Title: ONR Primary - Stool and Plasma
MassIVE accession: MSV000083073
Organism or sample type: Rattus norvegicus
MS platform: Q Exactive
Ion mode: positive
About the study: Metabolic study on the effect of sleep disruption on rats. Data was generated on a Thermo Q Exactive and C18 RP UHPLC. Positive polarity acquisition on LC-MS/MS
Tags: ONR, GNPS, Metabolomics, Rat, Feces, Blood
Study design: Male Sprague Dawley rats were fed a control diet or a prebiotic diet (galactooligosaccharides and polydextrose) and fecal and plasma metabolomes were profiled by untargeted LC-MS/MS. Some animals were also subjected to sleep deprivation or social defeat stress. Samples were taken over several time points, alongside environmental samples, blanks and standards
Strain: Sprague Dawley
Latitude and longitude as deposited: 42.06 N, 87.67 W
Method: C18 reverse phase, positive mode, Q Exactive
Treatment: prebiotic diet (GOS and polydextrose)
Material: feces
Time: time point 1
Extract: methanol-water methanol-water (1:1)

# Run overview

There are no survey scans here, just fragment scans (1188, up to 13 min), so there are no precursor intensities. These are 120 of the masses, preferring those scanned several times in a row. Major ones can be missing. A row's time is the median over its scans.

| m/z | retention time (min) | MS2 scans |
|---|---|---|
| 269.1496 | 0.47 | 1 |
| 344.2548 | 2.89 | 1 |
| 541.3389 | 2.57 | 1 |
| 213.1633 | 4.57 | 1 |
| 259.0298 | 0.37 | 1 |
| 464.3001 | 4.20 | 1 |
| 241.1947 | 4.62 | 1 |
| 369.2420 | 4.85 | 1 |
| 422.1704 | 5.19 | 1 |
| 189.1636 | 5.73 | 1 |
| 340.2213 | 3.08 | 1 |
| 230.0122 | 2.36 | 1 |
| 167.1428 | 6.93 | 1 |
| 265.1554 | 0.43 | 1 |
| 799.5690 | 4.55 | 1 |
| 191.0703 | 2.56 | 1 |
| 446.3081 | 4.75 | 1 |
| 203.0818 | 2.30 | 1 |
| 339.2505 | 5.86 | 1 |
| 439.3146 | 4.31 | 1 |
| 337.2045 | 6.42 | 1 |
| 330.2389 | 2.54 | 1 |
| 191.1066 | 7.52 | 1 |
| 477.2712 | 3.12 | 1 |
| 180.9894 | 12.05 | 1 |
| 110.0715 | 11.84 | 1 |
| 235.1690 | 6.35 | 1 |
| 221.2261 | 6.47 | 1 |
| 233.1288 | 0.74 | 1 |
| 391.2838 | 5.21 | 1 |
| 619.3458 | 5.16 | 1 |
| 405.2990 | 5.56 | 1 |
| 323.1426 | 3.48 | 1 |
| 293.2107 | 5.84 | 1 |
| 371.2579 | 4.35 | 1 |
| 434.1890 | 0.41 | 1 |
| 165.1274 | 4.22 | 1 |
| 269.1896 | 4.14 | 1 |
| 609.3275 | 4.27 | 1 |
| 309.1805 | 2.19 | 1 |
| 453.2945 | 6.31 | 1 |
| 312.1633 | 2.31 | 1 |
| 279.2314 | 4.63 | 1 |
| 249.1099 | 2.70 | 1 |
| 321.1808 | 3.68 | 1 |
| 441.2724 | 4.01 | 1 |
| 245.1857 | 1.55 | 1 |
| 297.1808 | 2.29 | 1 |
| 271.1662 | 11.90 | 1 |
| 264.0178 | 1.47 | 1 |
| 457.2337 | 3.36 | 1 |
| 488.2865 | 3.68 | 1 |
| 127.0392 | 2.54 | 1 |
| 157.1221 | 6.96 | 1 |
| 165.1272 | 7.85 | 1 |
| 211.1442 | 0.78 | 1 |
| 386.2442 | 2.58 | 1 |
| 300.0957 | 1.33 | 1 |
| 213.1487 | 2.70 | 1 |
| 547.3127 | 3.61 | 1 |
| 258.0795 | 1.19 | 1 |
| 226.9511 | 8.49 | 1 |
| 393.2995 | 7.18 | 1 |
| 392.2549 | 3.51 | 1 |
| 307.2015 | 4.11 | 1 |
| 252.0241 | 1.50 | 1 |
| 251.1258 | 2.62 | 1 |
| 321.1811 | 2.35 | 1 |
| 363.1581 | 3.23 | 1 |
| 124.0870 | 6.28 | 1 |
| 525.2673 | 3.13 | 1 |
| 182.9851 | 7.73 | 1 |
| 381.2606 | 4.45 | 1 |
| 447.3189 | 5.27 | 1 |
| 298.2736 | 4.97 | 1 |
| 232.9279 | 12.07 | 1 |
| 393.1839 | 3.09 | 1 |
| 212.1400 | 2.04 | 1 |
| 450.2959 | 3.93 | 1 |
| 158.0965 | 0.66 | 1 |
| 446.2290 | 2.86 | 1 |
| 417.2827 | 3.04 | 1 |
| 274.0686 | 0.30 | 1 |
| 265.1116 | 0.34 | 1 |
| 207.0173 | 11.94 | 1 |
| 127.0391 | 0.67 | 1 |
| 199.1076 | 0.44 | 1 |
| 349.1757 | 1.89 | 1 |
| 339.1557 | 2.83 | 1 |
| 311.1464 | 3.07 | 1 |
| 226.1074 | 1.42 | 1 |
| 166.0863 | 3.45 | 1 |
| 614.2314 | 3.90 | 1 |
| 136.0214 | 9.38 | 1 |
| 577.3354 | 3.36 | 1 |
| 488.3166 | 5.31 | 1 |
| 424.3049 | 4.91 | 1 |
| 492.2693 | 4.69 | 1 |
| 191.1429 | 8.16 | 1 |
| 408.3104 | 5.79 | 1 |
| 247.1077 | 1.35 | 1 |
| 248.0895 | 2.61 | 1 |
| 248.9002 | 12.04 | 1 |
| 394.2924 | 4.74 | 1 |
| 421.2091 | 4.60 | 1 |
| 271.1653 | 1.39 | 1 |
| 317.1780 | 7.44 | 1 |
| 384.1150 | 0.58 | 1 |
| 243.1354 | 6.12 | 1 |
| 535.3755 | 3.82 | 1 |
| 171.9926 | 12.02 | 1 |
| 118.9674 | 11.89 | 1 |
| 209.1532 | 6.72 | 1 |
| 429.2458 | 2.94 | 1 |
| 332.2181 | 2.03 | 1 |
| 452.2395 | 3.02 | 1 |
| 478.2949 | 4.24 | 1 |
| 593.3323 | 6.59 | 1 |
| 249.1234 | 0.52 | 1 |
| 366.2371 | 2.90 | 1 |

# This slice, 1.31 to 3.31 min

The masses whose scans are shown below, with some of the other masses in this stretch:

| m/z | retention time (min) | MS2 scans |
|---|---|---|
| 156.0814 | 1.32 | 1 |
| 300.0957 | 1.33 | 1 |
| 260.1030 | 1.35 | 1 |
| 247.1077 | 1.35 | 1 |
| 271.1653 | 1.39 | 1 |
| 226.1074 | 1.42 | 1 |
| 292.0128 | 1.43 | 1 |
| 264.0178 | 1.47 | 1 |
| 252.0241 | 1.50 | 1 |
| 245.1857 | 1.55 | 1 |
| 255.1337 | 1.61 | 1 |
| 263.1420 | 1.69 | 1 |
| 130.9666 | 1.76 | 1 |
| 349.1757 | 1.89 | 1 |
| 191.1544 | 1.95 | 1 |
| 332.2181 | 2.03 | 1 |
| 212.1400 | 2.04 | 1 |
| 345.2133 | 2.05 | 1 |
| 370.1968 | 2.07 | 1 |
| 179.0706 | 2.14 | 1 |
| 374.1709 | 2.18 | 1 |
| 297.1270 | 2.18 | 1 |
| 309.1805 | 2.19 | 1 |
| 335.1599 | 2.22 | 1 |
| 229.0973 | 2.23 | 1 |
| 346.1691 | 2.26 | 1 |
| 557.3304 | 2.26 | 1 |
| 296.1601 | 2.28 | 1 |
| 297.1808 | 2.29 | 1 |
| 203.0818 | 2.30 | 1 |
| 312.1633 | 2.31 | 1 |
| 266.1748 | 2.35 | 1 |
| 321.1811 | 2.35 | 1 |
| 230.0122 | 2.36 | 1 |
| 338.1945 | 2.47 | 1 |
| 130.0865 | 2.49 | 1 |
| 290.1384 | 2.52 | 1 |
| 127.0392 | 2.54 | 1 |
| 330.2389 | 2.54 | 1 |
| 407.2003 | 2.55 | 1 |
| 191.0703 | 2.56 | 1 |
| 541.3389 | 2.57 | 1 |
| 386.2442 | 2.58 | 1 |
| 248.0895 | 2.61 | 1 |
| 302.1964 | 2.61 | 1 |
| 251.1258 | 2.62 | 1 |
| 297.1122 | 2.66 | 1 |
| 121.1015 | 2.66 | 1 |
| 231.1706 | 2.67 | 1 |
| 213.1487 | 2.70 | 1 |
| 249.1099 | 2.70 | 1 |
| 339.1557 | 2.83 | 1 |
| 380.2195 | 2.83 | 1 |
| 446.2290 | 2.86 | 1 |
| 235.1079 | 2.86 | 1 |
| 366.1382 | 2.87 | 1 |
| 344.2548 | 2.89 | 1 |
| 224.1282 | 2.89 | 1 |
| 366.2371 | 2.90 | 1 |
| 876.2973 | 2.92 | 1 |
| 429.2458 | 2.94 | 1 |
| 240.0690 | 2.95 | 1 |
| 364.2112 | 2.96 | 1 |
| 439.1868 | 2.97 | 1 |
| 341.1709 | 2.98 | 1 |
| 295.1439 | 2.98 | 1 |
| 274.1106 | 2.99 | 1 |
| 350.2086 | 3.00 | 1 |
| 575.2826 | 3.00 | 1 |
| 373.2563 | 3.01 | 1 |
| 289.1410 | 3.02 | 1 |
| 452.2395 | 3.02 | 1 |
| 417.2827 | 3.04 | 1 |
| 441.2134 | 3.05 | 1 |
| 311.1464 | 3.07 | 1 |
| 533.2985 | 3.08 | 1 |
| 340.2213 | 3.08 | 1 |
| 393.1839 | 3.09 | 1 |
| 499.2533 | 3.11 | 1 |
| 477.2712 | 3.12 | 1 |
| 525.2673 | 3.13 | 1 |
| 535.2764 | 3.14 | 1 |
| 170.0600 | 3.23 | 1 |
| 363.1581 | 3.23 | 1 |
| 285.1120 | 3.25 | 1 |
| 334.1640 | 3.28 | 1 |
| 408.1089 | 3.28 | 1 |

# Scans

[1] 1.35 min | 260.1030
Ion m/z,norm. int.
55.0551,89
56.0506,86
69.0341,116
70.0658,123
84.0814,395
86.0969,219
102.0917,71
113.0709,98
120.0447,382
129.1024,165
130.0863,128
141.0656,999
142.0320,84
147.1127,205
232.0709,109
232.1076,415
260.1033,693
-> Best formula C13H13N3O3 as [M+H]+; not identified further.
Peak formulas, by exact mass:
- 55.0551 C4H7+
- 56.0506 C3H6N+
- 69.0341 C4H5O+
- 70.0658 C4H8N+
- 84.0814 C5H10N+
- 113.0709 C5H9N2O+
- 120.0447 C7H6NO+
- 141.0656 C6H9N2O2+
- 232.1076 C12H14N3O2+ (CO lost)
- 260.1033 precursor

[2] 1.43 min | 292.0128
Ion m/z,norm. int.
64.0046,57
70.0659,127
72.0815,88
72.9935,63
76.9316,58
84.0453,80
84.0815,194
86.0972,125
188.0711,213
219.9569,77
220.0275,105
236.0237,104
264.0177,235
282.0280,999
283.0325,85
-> Mass differences fit CO to 264.0177. By mass alone: 86.0972 C5H12N+, 84.0815 C5H10N+, 72.0815 C4H10N+, 70.0659 C4H8N+. Commonly read as 84.0815 (lysine or pipecolate immonium), though other structures fit. No formula scored well. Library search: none.

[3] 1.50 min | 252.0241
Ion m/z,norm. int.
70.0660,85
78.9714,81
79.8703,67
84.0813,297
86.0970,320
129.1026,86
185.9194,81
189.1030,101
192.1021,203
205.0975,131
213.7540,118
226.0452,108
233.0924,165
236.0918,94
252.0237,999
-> No formula scored well. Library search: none.

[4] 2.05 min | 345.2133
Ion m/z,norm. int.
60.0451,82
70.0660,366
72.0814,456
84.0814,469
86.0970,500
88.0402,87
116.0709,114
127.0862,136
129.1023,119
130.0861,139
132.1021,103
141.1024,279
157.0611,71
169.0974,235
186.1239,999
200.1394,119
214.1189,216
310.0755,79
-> C15H29N4O5+; most likely C15H28N4O5 as [M+H]+. No structure assigned.
Peak formulas, by exact mass:
- 60.0451 C2H6NO+
- 70.0660 C4H8N+
- 72.0814 C4H10N+
- 84.0814 C5H10N+
- 86.0970 C5H12N+
- 88.0402 C3H6NO2+
- 116.0709 C5H10NO2+
- 127.0862 C6H11N2O+
- 129.1023 C6H13N2O+
- 130.0861 C6H12NO2+
- 132.1021 C6H14NO2+
- 141.1024 C7H13N2O+
- 157.0611 C6H9N2O3+
- 169.0974 C8H13N2O2+
- 186.1239 C8H16N3O2+
- 200.1394 C9H18N3O2+
- 214.1189 C9H16N3O3+
Ranked candidates for C15H28N4O5 [M+H]+:
- Asn-Val-Ile, CCC(C)C(NC(=O)C(NC(=O)C(N)CC(N)=O)C(C)C)C(=O)O: 11%
- Asn-Val-Leu, CC(C)CC(NC(=O)C(NC(=O)C(N)CC(N)=O)C(C)C)C(=O)O: 5%
- other: 84%

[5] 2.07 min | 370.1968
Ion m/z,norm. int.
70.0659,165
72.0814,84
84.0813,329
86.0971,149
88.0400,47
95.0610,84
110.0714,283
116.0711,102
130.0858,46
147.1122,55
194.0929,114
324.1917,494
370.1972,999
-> C17H28N3O6+; most likely C17H27N3O6 as [M+H]+. No structure assigned. Class: Carboxylic acids and derivatives.
Peak formulas, by exact mass:
- 70.0659 C4H8N+
- 72.0814 C4H10N+
- 84.0813 C5H10N+
- 86.0971 C5H12N+
- 88.0400 C3H6NO2+
- 95.0610 C5H7N2+
- 110.0714 C5H8N3+
- 116.0711 C5H10NO2+
- 130.0858 C6H12NO2+
- 147.1122 C6H15N2O2+
- 194.0929 C9H12N3O2+
- 324.1917 C16H26N3O4+ (CH2O2 lost)
- 370.1972 precursor
Ranked candidates for C17H27N3O6 [M+H]+:
- O=C(O)CCCCCCCCC(O)C(=O)NC(Cc1cnc[nH]1)C(=O)O (in silico): 9%
- O=C(O)CCCCCCCC(O)CC(=O)NC(Cc1cnc[nH]1)C(=O)O (in silico): 5%
- other: 86%

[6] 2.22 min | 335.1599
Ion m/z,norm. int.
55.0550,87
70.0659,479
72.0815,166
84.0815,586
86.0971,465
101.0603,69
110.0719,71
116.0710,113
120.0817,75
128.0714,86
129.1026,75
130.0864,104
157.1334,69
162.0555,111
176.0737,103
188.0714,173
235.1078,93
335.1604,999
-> C17H23N2O5+; most likely C17H22N2O5 as [M+H]+. No structure assigned. Class: Carboxylic acids and derivatives.
Peak formulas, by exact mass:
- 55.0550 C4H7+
- 70.0659 C4H8N+
- 72.0815 C4H10N+
- 84.0815 C5H10N+
- 86.0971 C5H12N+
- 101.0603 C5H9O2+
- 116.0710 C5H10NO2+
- 120.0817 C8H10N+
- 128.0714 C6H10NO2+
- 129.1026 C6H13N2O+
- 130.0864 C6H12NO2+
- 157.1334 C8H17N2O+
- 162.0555 C9H8NO2+
- 188.0714 C11H10NO2+
- 235.1078 C12H15N2O3+
- 335.1604 precursor

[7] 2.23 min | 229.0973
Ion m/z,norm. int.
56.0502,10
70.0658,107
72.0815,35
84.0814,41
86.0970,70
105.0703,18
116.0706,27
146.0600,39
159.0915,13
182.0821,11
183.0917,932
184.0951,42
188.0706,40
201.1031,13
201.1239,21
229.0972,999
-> Ion formula probably C13H13N2O2+.
Peak formulas, by exact mass:
- 70.0658 C4H8N+
- 146.0600 C9H8NO+ (C4H5NO lost)
- 183.0917 C12H11N2+ (CH2O2 lost)
- 188.0706 C11H10NO2+ (C2H3N lost)
- 229.0972 precursor
Ranked candidates for C13H12N2O2 [M+H]+:
- CC1=NC(C(=O)O)Cc2c1[nH]c1ccccc21: 32%
- other: 68%

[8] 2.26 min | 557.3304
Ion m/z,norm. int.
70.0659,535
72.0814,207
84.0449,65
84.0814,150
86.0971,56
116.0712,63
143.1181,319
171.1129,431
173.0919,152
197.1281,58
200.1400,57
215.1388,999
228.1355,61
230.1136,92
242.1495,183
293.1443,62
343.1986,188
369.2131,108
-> C25H45N6O8+; most likely C25H44N6O8 as [M+H]+. No structure assigned.
Peak formulas, by exact mass:
- 70.0659 C4H8N+
- 72.0814 C4H10N+
- 84.0449 C4H6NO+
- 84.0814 C5H10N+
- 86.0971 C5H12N+
- 116.0712 C5H10NO2+
- 143.1181 C7H15N2O+
- 171.1129 C8H15N2O2+
- 173.0919 C7H13N2O3+
- 197.1281 C10H17N2O2+
- 200.1400 C9H18N3O2+
- 215.1388 C10H19N2O3+
- 228.1355 C10H18N3O3+
- 230.1136 C9H16N3O4+
- 242.1495 C11H20N3O3+
- 343.1986 C15H27N4O5+
- 369.2131 C17H29N4O5+

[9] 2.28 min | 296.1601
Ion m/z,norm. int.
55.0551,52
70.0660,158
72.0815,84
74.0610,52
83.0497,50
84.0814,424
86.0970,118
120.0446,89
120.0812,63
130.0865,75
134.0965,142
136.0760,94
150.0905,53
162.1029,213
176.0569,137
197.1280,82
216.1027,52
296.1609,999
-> The ion is C14H22N3O4+.
Peak formulas, by exact mass:
- 55.0551 C4H7+
- 70.0660 C4H8N+
- 72.0815 C4H10N+
- 74.0610 C3H8NO+
- 83.0497 C5H7O+
- 84.0814 C5H10N+
- 86.0970 C5H12N+
- 120.0446 C7H6NO+
- 120.0812 C8H10N+
- 130.0865 C6H12NO2+
- 134.0965 C9H12N+
- 136.0760 C8H10NO+
- 162.1029 C9H12N3+
- 197.1280 C10H17N2O2+ (C4H5NO2 lost)
- 216.1027 C13H14NO2+
- 296.1609 precursor
Ranked candidates for C14H18N2O4 [M+NH4]+:
- tyrosyl-proline, NC(Cc1ccc(O)cc1)C(=O)N1CCCC1C(=O)O: 15%
- prolyltyrosine, O=C(O)C(Cc1ccc(O)cc1)NC(=O)C1CCCN1: 5%
- other: 80%

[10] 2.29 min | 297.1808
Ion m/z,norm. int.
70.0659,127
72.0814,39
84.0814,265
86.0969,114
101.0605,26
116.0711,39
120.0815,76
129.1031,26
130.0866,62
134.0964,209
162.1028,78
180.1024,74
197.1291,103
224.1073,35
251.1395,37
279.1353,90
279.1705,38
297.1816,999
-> The ion is C15H25N2O4+. Another ion of the same compound would help confirm this.
Peak formulas, by exact mass:
- 70.0659 C4H8N+
- 72.0814 C4H10N+
- 84.0814 C5H10N+
- 86.0969 C5H12N+
- 101.0605 C5H9O2+
- 116.0711 C5H10NO2+
- 120.0815 C8H10N+
- 129.1031 C6H13N2O+
- 130.0866 C6H12NO2+
- 134.0964 C9H12N+
- 180.1024 C10H14NO2+
- 197.1291 C10H17N2O2+
- 251.1395 C13H19N2O3+ (C2H6O lost)
- 279.1705 C15H23N2O3+ (H2O lost)
- 297.1816 precursor

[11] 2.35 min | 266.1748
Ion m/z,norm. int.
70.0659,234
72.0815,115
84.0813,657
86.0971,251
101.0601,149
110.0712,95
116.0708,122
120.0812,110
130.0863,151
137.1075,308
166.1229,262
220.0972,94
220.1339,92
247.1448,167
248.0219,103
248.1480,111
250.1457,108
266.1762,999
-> C15H24NO3+; most likely C15H23NO3 as [M+H]+. No structure assigned.
Peak formulas, by exact mass:
- 70.0659 C4H8N+
- 72.0815 C4H10N+
- 84.0813 C5H10N+
- 86.0971 C5H12N+
- 101.0601 C5H9O2+
- 116.0708 C5H10NO2+
- 120.0812 C8H10N+
- 130.0863 C6H12NO2+
- 166.1229 C10H16NO+
- 220.1339 C13H18NO2+ (C2H6O lost)
- 266.1762 precursor

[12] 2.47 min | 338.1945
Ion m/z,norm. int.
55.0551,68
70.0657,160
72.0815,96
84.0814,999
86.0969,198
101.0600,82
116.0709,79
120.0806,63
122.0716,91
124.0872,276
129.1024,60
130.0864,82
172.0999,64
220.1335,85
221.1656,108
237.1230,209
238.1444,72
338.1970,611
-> By mass alone: 130.0864 C6H12NO2+, 129.1024 C6H13N2O+, 124.0872 C6H10N3+, 122.0716 C6H8N3+, 120.0806 C8H10N+, 116.0709 C5H10NO2+, 101.0600 C5H9O2+, 86.0969 C5H12N+, 84.0814 C5H10N+, 72.0815 C4H10N+, 70.0657 C4H8N+. Commonly read as 86.0969 (leucine or isoleucine immonium), 84.0814 (lysine or pipecolate immonium), 70.0657 (proline immonium), though other structures fit. No formula scored well. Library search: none.

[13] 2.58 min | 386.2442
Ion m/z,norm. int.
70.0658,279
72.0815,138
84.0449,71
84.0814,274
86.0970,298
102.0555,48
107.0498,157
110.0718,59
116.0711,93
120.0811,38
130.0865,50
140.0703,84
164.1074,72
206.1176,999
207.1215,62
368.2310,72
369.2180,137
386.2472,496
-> Ion formula probably C22H32N3O3+.
Peak formulas, by exact mass:
- 70.0658 C4H8N+
- 72.0815 C4H10N+
- 84.0449 C4H6NO+
- 84.0814 C5H10N+
- 86.0970 C5H12N+
- 102.0555 C4H8NO2+
- 107.0498 C7H7O+
- 110.0718 C5H8N3+
- 116.0711 C5H10NO2+
- 130.0865 C6H12NO2+
- 140.0703 C7H10NO2+
- 164.1074 C10H14NO+
- 206.1176 C12H16NO2+
- 369.2180 C22H29N2O3+ (NH3 lost)
- 386.2472 precursor

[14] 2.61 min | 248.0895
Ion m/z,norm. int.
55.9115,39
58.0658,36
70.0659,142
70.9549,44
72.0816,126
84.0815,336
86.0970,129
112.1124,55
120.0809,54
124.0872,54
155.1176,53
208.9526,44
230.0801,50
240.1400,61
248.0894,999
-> The ion is C11H15NNaO4+. Another ion of the same compound would help confirm this.
Peak formulas, by exact mass:
- 58.0658 C3H8N+
- 70.0659 C4H8N+
- 72.0816 C4H10N+
- 84.0815 C5H10N+
- 86.0970 C5H12N+
- 112.1124 C7H14N+
- 120.0809 C8H10N+
- 230.0801 C11H13NNaO3+ (H2O lost)
- 248.0894 precursor

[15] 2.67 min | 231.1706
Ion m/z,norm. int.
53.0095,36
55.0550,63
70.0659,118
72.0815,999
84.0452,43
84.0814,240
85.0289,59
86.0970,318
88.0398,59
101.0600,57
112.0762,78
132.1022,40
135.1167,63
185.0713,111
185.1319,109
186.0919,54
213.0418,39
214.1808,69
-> C11H23N2O3+; most likely C11H22N2O3 as [M+H]+. No structure assigned. Class: Carboxylic acids and derivatives.
Peak formulas, by exact mass:
- 55.0550 C4H7+
- 70.0659 C4H8N+
- 72.0815 C4H10N+
- 84.0452 C4H6NO+
- 84.0814 C5H10N+
- 85.0289 C4H5O2+
- 86.0970 C5H12N+
- 88.0398 C3H6NO2+
- 101.0600 C5H9O2+
- 112.0762 C6H10NO+
- 132.1022 C6H14NO2+ (C5H9NO lost)
- 135.1167 C10H15+

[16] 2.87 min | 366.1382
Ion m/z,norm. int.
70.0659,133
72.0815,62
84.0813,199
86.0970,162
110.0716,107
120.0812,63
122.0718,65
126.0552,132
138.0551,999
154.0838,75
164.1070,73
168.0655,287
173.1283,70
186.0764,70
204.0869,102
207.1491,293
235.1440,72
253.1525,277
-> C14H24NO10+; most likely C14H23NO10 as [M+H]+. No structure assigned. Class: Organooxygen compounds.
Peak formulas, by exact mass:
- 70.0659 C4H8N+
- 72.0815 C4H10N+
- 84.0813 C5H10N+
- 86.0970 C5H12N+
- 120.0812 C8H10N+
- 126.0552 C6H8NO2+
- 138.0551 C7H8NO2+
- 164.1070 C10H14NO+
- 168.0655 C8H10NO3+
- 186.0764 C8H12NO4+
- 204.0869 C8H14NO5+
Ranked candidates for C14H25NO11 [M+H-H2O]+:
- Glycan Lacto-N-biose, CC(=O)NC1C(O)OC(CO)C(O)C1OC1OC(CO)C(O)C(O)C1O: 7%
- beta-GlcpNAc-(1->6)-Galp, CC(=O)NC1C(OCC2OC(O)C(O)C(O)C2O)OC(CO)C(O)C1O: 5%
- other: 88%

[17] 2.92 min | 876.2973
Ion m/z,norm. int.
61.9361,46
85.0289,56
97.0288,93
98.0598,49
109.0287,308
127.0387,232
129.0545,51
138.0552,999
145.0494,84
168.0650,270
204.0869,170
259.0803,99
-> Ion formula probably C34H54NO25+.
Peak formulas, by exact mass:
- 85.0289 C4H5O2+
- 97.0288 C5H5O2+
- 98.0598 C5H8NO+
- 109.0287 C6H5O2+
- 127.0387 C6H7O3+
- 129.0545 C6H9O3+
- 138.0552 C7H8NO2+
- 145.0494 C6H9O4+
- 168.0650 C8H10NO3+
- 204.0869 C8H14NO5+

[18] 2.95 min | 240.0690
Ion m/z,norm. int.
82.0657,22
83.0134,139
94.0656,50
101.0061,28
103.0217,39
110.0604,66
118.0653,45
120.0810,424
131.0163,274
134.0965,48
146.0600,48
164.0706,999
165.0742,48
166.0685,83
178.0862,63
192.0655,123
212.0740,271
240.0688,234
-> Ion formula probably C11H14NO3S+.
Peak formulas, by exact mass:
- 83.0134 C4H3O2+
- 94.0656 C6H8N+
- 110.0604 C6H8NO+
- 118.0653 C8H8N+
- 120.0810 C8H10N+
- 131.0163 C5H7O2S+
- 134.0965 C9H12N+
- 146.0600 C9H8NO+ (C2H6O2S lost)
- 164.0706 C9H10NO2+ (C2H4OS lost)
- 166.0685 C9H12NS+ (C2H2O3 lost)
- 178.0862 C10H12NO2+ (CH2OS lost)
- 192.0655 C10H10NO3+ (CH4S lost)
- 212.0740 C10H14NO2S+ (CO lost)
- 240.0688 precursor
Ranked candidates for C11H13NO3S [M+H]+:
- CSCCC1C(=O)OCc2ccc(C=O)n21: 10%
- other: 90%

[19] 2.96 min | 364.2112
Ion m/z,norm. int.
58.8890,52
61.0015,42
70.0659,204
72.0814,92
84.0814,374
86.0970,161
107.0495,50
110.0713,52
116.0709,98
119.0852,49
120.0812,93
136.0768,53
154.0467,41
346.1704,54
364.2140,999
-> Ion formula probably C20H30NO5+.
Peak formulas, by exact mass:
- 70.0659 C4H8N+
- 72.0814 C4H10N+
- 84.0814 C5H10N+
- 86.0970 C5H12N+
- 107.0495 C7H7O+
- 116.0709 C5H10NO2+
- 119.0852 C9H11+
- 120.0812 C8H10N+
- 136.0768 C8H10NO+
- 364.2140 precursor

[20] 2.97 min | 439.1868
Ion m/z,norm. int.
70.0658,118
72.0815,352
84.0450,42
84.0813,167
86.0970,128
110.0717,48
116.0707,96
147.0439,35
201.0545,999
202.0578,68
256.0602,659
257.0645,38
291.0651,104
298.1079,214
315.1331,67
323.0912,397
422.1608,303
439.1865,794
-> C24H27N2O6+; most likely C24H26N2O6 as [M+H]+. No structure assigned.
Peak formulas, by exact mass:
- 70.0658 C4H8N+
- 72.0815 C4H10N+
- 84.0450 C4H6NO+
- 84.0813 C5H10N+
- 86.0970 C5H12N+
- 116.0707 C5H10NO2+
- 201.0545 C12H9O3+
- 256.0602 C14H10NO4+
- 291.0651 C18H11O4+
- 298.1079 C17H16NO4+
- 323.0912 C19H15O5+
- 422.1608 C24H24NO6+ (NH3 lost)
- 439.1865 precursor

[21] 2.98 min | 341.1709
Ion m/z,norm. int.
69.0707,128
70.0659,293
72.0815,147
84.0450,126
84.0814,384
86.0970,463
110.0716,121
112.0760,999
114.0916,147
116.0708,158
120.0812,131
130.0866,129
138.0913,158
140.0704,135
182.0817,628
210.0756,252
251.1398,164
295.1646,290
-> Ion formula probably C16H25N2O6+. This scan alone may not settle the call.
Peak formulas, by exact mass:
- 69.0707 C5H9+
- 70.0659 C4H8N+
- 72.0815 C4H10N+
- 84.0450 C4H6NO+
- 84.0814 C5H10N+
- 86.0970 C5H12N+
- 112.0760 C6H10NO+
- 114.0916 C6H12NO+
- 116.0708 C5H10NO2+
- 120.0812 C8H10N+
- 130.0866 C6H12NO2+
- 138.0913 C8H12NO+
- 140.0704 C7H10NO2+
- 182.0817 C9H12NO3+
- 210.0756 C10H12NO4+
- 251.1398 C13H19N2O3+ (C3H6O3 lost)
- 295.1646 C15H23N2O4+ (CH2O2 lost)

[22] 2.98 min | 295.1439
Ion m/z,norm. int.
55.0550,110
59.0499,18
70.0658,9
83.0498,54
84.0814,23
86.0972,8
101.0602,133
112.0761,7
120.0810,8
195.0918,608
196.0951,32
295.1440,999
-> Tentatively 5-(2-phenylbenzimidazol-1-yl)pentanoic acid, O=C(O)CCCCn1c(-c2ccccc2)nc2ccccc21 (C18H18N2O2, [M+H]+).
Peak formulas, by exact mass:
- 55.0550 C4H7+
- 83.0498 C5H7O+
- 101.0602 C5H9O2+
- 195.0918 C13H11N2+
- 295.1440 precursor
Ranked candidates for C18H18N2O2 [M+H]+:
- 5-(2-phenylbenzimidazol-1-yl)pentanoic acid, O=C(O)CCCCn1c(-c2ccccc2)nc2ccccc21: 62%
- 5-(acridin-9-ylamino)pentanoic acid, O=C(O)CCCCNc1c2ccccc2nc2ccccc12: 3%
- other: 35%

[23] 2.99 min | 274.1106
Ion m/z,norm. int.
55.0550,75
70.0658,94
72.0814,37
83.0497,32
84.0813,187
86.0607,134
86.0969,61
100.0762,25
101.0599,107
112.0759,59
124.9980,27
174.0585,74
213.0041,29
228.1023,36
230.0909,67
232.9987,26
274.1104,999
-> Ion formula probably C12H20NO4S+.
Peak formulas, by exact mass:
- 55.0550 C4H7+
- 70.0658 C4H8N+
- 72.0814 C4H10N+
- 83.0497 C5H7O+
- 84.0813 C5H10N+
- 86.0607 C4H8NO+
- 86.0969 C5H12N+
- 100.0762 C5H10NO+
- 101.0599 C5H9O2+
- 112.0759 C6H10NO+
- 174.0585 C7H12NO2S+
- 274.1104 precursor

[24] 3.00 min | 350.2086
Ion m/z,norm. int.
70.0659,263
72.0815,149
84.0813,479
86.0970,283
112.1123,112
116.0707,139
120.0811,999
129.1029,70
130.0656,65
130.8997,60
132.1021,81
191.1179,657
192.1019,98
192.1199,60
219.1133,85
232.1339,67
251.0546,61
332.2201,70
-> C18H28N3O4+; most likely C18H27N3O4 as [M+H]+. No structure assigned.
Peak formulas, by exact mass:
- 70.0659 C4H8N+
- 72.0815 C4H10N+
- 84.0813 C5H10N+
- 86.0970 C5H12N+
- 112.1123 C7H14N+
- 116.0707 C5H10NO2+
- 120.0811 C8H10N+
- 129.1029 C6H13N2O+
- 130.0656 C9H8N+
- 132.1021 C6H14NO2+
- 191.1179 C11H15N2O+
- 192.1019 C11H14NO2+
- 219.1133 C12H15N2O2+
- 232.1339 C14H18NO2+
Ranked candidates for C18H27N3O4 [M+H]+:
- Ala-Phe-Leu, CC(C)CC(NC(=O)C(Cc1ccccc1)NC(=O)C(C)N)C(=O)O: 18%
- other: 82%

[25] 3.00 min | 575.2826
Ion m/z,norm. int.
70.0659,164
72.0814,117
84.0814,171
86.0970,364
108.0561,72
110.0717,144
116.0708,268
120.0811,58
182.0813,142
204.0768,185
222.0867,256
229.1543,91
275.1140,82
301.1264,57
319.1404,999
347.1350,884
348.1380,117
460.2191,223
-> By mass alone: 120.0811 C8H10N+, 116.0708 C5H10NO2+, 110.0717 C5H8N3+, 86.0970 C5H12N+, 84.0814 C5H10N+, 72.0814 C4H10N+, 70.0659 C4H8N+. Commonly read as 86.0970 (leucine or isoleucine immonium), 84.0814 (lysine or pipecolate immonium), 70.0659 (proline immonium), though other structures fit. No formula scored well. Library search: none.

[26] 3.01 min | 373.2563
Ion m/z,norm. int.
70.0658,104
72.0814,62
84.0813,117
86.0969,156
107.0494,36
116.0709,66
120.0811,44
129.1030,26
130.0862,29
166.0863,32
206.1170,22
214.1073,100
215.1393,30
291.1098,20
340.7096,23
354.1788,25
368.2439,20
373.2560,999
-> By mass alone: 130.0862 C6H12NO2+, 129.1030 C6H13N2O+, 120.0811 C8H10N+, 116.0709 C5H10NO2+, 107.0494 C7H7O+, 86.0969 C5H12N+, 84.0813 C5H10N+, 72.0814 C4H10N+, 70.0658 C4H8N+. Commonly read as 120.0811 (phenylalanine immonium), 86.0969 (leucine or isoleucine immonium), 84.0813 (lysine or pipecolate immonium), though other structures fit. No formula scored well. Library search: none.

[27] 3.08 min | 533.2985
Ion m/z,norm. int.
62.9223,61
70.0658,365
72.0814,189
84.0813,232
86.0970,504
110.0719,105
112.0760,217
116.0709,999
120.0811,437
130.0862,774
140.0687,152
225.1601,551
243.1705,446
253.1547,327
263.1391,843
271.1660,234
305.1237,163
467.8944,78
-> C27H41N4O7+; most likely C27H40N4O7 as [M+H]+. No structure assigned.
Peak formulas, by exact mass:
- 70.0658 C4H8N+
- 72.0814 C4H10N+
- 84.0813 C5H10N+
- 86.0970 C5H12N+
- 110.0719 C5H8N3+
- 112.0760 C6H10NO+
- 116.0709 C5H10NO2+
- 120.0811 C8H10N+
- 130.0862 C6H12NO2+
- 140.0687 C5H8N4O+•
- 225.1601 C12H21N2O2+
- 243.1705 C12H23N2O3+
- 253.1547 C13H21N2O3+
- 263.1391 C14H19N2O3+
- 271.1660 C13H23N2O4+
- 305.1237 C11H19N3O7+•

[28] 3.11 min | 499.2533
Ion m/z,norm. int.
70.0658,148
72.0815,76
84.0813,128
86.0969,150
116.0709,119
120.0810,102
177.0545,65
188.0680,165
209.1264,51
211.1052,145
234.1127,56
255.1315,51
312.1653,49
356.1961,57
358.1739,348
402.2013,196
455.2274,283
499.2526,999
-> C24H36N4NaO6+; most likely C24H36N4O6 as [M+Na]+. No structure assigned.
Peak formulas, by exact mass:
- 70.0658 C4H8N+
- 72.0815 C4H10N+
- 84.0813 C5H10N+
- 86.0969 C5H12N+
- 116.0709 C5H10NO2+
- 120.0810 C8H10N+
- 177.0545 C10H9O3+
- 209.1264 C9H18N2NaO2+
- 211.1052 C8H16N2NaO3+
- 234.1127 C13H16NO3+
- 358.1739 C17H25N3NaO4+
- 402.2013 C19H29N3NaO5+ (C5H7NO lost)
- 455.2274 C22H32N4NaO5+ (C2H4O lost)
- 499.2526 precursor
Ranked candidates for C24H36N4O6 [M+Na]+:
- CCC(C)C(N)C(=O)NC(C(=O)NC(Cc1ccccc1)C(=O)N1CCCC1C(=O)O)C(C)O (in silico): 10%
- CCC(C)C(NC(=O)C(N)C(C)O)C(=O)NC(Cc1ccccc1)C(=O)N1CCCC1C(=O)O (in silico): 4%
- other: 86%

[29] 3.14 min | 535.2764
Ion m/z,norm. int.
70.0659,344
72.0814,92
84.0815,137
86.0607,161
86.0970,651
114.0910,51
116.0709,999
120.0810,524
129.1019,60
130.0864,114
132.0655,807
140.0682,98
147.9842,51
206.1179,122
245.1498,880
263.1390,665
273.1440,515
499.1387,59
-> C26H39N4O8+; most likely C26H38N4O8 as [M+H]+. No structure assigned.
Peak formulas, by exact mass:
- 70.0659 C4H8N+
- 72.0814 C4H10N+
- 84.0815 C5H10N+
- 86.0607 C4H8NO+
- 86.0970 C5H12N+
- 114.0910 C6H12NO+
- 116.0709 C5H10NO2+
- 120.0810 C8H10N+
- 129.1019 C6H13N2O+
- 130.0864 C6H12NO2+
- 132.0655 C5H10NO3+
- 206.1179 C12H16NO2+
- 245.1498 C11H21N2O4+
- 263.1390 C14H19N2O3+
- 273.1440 C12H21N2O5+

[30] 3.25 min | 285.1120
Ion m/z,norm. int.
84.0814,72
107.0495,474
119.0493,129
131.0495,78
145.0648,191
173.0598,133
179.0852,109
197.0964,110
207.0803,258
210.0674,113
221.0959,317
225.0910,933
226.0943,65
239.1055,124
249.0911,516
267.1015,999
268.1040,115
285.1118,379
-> C17H17O4+; most likely C17H16O4 as [M+H]+. No structure assigned.
Peak formulas, by exact mass:
- 107.0495 C7H7O+
- 119.0493 C8H7O+
- 131.0495 C9H7O+
- 145.0648 C10H9O+
- 173.0598 C11H9O2+
- 179.0852 C14H11+
- 197.0964 C14H13O+ (C3H4O3 lost)
- 207.0803 C15H11O+ (C2H6O3 lost)
- 210.0674 C14H10O2+•
- 221.0959 C16H13O+ (CH2O2 + H2O lost)
- 225.0910 C15H13O2+ (C2H4O2 lost)
- 249.0911 C17H13O2+ (2 H2O lost)
- 267.1015 C17H15O3+ (H2O lost)
- 285.1118 precursor

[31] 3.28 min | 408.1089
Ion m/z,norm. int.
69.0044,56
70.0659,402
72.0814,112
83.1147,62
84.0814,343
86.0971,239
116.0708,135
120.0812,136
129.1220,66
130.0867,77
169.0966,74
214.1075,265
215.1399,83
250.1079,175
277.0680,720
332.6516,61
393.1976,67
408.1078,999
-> C17H23NNaO7S+; most likely C17H23NO7S as [M+Na]+. No structure assigned. Class: Carboxylic acids and derivatives. Another ion of the same compound would help confirm this.
Peak formulas, by exact mass:
- 70.0659 C4H8N+
- 72.0814 C4H10N+
- 84.0814 C5H10N+
- 86.0971 C5H12N+
- 116.0708 C5H10NO2+
- 120.0812 C8H10N+
- 130.0867 C6H12NO2+
- 214.1075 C10H16NO4+
- 250.1079 C13H16NO4+
- 277.0680 C12H14NaO6+
- 408.1078 precursor

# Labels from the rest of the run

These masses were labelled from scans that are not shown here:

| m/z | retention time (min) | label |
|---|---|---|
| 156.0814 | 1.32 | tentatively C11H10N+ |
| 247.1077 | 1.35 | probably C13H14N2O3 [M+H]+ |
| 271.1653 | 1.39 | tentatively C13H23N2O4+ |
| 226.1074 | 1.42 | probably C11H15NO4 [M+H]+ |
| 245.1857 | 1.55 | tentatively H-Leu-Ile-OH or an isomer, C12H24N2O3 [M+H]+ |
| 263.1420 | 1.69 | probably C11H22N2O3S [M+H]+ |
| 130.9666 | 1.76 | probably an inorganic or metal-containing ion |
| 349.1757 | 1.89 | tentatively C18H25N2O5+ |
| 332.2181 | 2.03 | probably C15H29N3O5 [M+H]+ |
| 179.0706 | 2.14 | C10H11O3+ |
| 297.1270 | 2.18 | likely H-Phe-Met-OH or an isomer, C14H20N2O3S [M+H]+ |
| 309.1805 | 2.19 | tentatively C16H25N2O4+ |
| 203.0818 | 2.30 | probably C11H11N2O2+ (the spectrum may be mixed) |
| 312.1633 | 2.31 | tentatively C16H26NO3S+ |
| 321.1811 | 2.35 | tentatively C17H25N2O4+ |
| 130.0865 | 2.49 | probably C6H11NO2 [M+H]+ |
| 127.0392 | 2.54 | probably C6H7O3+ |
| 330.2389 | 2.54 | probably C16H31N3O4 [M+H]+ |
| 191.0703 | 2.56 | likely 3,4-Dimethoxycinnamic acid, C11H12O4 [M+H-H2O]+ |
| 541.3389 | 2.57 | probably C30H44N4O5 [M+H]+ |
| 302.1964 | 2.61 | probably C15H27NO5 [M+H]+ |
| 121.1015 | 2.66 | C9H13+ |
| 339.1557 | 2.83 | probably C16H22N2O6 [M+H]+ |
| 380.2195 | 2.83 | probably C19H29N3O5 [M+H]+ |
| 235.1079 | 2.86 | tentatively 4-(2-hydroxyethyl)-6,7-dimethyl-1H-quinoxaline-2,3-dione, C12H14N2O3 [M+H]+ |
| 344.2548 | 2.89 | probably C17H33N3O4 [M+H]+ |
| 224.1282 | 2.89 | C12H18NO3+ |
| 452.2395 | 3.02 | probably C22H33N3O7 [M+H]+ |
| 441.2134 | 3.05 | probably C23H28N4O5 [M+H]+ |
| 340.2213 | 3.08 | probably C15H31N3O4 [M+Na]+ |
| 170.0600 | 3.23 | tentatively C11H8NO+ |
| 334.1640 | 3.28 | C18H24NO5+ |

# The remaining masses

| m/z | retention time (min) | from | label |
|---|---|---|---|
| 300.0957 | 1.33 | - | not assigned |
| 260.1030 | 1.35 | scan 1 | probably C13H13N3O3 [M+H]+ |
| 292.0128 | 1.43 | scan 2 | not assigned |
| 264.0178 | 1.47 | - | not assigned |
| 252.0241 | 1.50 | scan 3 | not assigned |
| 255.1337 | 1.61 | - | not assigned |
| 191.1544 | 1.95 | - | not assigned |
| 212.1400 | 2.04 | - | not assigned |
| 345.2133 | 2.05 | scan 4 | probably C15H28N4O5 [M+H]+ |
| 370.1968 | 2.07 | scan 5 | probably C17H27N3O6 [M+H]+ |
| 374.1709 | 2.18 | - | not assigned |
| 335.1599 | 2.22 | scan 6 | probably C17H22N2O5 [M+H]+ |
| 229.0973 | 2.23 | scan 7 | tentatively C13H13N2O2+ |
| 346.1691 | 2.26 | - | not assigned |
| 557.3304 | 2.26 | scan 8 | probably C25H44N6O8 [M+H]+ |
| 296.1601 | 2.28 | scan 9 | C14H22N3O4+ |
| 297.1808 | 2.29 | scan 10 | probably C15H25N2O4+ |
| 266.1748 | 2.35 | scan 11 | probably C15H23NO3 [M+H]+ |
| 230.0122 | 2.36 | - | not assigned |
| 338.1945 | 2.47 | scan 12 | not assigned |
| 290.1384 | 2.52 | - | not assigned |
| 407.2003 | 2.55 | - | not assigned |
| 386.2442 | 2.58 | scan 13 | tentatively C22H32N3O3+ |
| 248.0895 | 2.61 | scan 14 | probably C11H15NNaO4+ |
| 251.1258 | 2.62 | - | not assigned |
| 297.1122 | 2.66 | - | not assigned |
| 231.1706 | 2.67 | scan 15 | probably C11H22N2O3 [M+H]+ |
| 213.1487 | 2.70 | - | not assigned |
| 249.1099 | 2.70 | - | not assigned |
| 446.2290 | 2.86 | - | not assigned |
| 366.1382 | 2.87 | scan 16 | probably C14H23NO10 [M+H]+ |
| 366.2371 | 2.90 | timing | probably [M+Na]+ of the molecule that gives 344.2548 (C17H33N3O4) |
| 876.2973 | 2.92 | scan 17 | tentatively C34H54NO25+ |
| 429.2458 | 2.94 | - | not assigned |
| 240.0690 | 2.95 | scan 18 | tentatively C11H14NO3S+ |
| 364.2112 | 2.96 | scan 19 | tentatively C20H30NO5+ |
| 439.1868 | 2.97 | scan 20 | probably C24H26N2O6 [M+H]+ |
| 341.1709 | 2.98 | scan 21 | tentatively C16H25N2O6+ |
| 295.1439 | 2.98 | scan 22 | tentatively 5-(2-phenylbenzimidazol-1-yl)pentanoic acid, C18H18N2O2 [M+H]+ |
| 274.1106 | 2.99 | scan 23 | tentatively C12H20NO4S+ |
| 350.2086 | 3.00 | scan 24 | probably C18H27N3O4 [M+H]+ |
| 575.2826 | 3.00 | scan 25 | not assigned |
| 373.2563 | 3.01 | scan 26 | not assigned |
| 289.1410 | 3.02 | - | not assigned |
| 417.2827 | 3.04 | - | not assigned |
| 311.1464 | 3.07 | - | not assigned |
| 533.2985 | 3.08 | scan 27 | probably C27H40N4O7 [M+H]+ |
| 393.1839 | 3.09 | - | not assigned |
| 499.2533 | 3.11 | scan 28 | probably C24H36N4O6 [M+Na]+ |
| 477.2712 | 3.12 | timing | probably [M+H]+ of the molecule that gives 499.2533 (C24H36N4O6) |
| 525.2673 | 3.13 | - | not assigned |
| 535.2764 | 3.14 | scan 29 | probably C26H38N4O8 [M+H]+ |
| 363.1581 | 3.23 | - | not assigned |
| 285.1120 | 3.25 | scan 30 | probably C17H16O4 [M+H]+ |
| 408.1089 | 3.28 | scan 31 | probably C17H23NO7S [M+Na]+ |

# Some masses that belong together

- At 2.89 min, 2 masses probably come from one molecule, C17H33N3O4: 344.2548 [M+H]+ and 366.2371 [M+Na]+.
- At 3.11 min, 2 masses probably come from one molecule, C24H36N4O6: 499.2533 [M+Na]+ and 477.2712 [M+H]+.